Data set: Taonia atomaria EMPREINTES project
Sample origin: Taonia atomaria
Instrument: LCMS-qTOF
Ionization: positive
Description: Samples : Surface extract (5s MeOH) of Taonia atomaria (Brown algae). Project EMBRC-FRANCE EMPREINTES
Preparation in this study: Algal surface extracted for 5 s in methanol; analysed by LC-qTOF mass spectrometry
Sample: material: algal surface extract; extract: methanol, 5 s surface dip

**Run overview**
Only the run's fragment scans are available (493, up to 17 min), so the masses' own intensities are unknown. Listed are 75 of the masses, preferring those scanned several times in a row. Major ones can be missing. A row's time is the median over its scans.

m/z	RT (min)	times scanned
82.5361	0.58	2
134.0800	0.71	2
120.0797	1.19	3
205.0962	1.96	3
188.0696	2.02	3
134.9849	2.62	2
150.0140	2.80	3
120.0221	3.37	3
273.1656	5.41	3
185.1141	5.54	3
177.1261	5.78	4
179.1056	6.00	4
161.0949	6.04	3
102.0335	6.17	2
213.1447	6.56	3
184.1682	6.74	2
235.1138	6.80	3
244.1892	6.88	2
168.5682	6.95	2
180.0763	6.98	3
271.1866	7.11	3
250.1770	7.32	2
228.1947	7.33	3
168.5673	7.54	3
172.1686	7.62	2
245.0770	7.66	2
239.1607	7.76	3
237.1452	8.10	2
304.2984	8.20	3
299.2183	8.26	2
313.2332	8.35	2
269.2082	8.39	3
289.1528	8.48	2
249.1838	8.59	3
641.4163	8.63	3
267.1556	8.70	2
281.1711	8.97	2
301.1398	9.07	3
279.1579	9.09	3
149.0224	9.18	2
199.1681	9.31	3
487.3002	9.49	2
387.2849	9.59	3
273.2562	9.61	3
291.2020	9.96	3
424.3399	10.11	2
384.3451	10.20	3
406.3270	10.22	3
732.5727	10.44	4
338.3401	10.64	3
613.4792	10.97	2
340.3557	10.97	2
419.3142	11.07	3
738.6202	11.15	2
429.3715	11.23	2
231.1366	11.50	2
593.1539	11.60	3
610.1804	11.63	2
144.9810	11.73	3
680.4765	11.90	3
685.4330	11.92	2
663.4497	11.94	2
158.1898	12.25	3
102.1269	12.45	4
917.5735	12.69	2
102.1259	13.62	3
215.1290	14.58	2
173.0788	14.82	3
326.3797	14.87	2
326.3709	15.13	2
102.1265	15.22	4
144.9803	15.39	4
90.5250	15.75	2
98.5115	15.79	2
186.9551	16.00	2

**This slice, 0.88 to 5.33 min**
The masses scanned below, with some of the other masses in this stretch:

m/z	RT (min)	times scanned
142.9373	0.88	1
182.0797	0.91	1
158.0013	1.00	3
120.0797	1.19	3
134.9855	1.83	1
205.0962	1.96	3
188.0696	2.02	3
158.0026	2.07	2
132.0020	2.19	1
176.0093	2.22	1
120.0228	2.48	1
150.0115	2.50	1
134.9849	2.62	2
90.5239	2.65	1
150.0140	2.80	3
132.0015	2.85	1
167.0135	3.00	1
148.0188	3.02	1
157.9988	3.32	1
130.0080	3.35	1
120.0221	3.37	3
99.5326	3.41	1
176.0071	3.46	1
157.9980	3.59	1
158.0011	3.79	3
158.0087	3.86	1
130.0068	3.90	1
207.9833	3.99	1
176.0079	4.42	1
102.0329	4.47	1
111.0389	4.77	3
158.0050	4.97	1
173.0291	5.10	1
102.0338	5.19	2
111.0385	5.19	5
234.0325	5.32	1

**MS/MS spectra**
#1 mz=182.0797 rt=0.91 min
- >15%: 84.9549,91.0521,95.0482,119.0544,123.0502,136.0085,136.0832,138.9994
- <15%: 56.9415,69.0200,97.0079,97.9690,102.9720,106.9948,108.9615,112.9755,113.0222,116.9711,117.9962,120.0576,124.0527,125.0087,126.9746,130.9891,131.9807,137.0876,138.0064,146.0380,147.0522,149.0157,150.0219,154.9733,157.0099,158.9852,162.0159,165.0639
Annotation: Best ion formula, uncertain: C9H12NO3+. Much of the strong signal is not assigned to this ion.

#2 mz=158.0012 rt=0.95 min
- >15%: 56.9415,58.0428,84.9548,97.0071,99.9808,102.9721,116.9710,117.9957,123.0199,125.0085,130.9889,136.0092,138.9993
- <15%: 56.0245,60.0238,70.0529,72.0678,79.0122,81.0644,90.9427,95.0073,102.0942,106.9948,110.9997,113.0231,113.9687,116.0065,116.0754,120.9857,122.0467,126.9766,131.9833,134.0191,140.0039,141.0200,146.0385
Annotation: Likely calcium adduct ion: CaC6H7ONa+. This scan alone may not settle the call.

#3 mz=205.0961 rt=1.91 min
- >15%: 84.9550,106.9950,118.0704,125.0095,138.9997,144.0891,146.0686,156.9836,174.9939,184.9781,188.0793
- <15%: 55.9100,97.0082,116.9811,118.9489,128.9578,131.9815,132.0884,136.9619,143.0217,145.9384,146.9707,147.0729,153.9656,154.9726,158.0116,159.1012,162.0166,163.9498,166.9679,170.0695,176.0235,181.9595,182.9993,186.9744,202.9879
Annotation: Ion C11H13N2O2+, likely [M+H]+ of C11H12N2O2; structure open. Much of the strong signal is not assigned to this ion.

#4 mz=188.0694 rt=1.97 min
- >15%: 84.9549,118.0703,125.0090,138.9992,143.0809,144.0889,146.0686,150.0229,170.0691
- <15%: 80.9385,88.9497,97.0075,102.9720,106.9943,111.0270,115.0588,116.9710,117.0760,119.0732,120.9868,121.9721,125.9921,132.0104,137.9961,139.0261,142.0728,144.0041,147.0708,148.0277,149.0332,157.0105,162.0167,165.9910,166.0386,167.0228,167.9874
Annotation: Best ion formula, uncertain: C11H10NO2+. Another ion of the same compound would help confirm this. Much of the strong signal is not assigned to this ion.

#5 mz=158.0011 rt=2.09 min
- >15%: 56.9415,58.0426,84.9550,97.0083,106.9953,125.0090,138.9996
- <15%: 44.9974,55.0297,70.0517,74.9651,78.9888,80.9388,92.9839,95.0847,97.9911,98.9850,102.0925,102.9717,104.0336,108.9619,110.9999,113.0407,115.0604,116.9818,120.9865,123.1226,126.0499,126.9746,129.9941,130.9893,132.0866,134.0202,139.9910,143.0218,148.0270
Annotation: Likely calcium adduct ion: CaC6H7ONa+. This scan alone may not settle the call.

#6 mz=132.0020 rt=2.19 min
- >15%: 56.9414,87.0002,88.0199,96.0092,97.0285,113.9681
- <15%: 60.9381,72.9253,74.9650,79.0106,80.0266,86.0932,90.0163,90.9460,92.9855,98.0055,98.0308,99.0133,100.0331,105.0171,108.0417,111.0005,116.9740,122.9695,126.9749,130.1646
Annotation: No confident formula. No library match.

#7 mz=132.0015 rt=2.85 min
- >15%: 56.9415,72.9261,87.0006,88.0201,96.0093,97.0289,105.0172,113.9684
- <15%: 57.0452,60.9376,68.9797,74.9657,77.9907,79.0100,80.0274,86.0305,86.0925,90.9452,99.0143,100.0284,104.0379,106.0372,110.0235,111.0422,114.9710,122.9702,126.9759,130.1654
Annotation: No confident formula. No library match.

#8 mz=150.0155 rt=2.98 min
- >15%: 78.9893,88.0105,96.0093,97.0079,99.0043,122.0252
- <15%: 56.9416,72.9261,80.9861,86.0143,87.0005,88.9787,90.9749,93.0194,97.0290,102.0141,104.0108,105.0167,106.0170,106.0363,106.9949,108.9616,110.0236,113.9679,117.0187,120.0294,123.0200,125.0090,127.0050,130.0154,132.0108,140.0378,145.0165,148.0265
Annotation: Neutral losses: CH2O2 to 104.0108. No confident formula. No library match.

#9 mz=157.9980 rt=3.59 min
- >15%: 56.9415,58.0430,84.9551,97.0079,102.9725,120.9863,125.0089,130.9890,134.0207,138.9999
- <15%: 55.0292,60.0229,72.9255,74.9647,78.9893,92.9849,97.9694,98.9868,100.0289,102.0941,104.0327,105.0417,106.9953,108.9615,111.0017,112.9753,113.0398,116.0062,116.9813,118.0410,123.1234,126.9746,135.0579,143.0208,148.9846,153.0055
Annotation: Neutral losses: HCN to 130.9890. No confident formula. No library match.

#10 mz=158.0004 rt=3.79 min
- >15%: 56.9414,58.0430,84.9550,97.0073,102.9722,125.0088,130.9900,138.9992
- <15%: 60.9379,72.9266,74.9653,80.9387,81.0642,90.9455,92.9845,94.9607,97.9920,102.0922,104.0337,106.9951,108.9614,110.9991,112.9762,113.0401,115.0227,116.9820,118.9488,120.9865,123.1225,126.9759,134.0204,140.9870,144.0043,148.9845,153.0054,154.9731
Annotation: Likely calcium adduct ion: CaC6H7ONa+. This scan alone may not settle the call.

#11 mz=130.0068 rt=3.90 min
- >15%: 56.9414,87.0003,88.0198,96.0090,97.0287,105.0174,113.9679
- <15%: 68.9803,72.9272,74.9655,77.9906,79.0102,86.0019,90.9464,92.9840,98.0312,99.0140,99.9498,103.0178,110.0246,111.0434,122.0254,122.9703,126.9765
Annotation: No confident formula. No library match.

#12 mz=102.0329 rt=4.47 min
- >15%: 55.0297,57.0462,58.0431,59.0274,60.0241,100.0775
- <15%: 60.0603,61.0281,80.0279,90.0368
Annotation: Neutral losses: C2H2O to 60.0241, HNCO to 59.0274, CO2 to 58.0431. No confident formula. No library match.

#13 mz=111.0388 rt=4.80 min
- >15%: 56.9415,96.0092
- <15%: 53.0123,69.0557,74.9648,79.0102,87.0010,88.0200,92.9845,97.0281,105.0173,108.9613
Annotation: No confident formula. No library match.

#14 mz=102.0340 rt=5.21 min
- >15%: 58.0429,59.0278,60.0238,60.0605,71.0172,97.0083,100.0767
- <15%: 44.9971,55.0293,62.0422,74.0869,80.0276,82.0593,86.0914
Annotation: Neutral losses: C2H2O to 60.0238, HNCO to 59.0278. No confident formula. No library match.

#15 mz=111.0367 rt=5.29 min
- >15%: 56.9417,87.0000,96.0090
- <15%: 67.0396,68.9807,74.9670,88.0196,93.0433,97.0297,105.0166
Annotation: No confident formula. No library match.

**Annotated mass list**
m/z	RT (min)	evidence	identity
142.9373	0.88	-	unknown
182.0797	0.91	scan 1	tentatively C9H12NO3+ (the spectrum may be mixed)
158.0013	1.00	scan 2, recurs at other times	probably a calcium adduct ion (perhaps background, or a peak's tail)
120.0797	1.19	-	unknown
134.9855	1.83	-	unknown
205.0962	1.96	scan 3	probably C11H12N2O2 [M+H]+ (the spectrum may be mixed)
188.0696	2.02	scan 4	tentatively C11H10NO2+ (the spectrum may be mixed)
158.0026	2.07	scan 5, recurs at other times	probably a calcium adduct ion (perhaps background, or a peak's tail)
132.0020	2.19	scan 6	unknown
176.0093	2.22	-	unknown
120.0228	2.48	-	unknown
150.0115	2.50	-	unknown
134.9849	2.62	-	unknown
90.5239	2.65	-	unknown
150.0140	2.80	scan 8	unknown
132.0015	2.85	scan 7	unknown
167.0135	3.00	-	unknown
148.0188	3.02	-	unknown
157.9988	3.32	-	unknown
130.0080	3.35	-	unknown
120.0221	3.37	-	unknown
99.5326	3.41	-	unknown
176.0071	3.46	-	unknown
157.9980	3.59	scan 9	unknown
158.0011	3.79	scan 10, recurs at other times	probably a calcium adduct ion (perhaps background, or a peak's tail)
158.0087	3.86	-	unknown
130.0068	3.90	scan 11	unknown
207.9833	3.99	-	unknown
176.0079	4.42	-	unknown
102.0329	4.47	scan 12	unknown
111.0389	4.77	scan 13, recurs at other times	unknown (perhaps background, or a peak's tail)
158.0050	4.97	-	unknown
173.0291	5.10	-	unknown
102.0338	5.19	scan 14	unknown
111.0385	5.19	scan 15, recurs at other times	unknown (perhaps background, or a peak's tail)
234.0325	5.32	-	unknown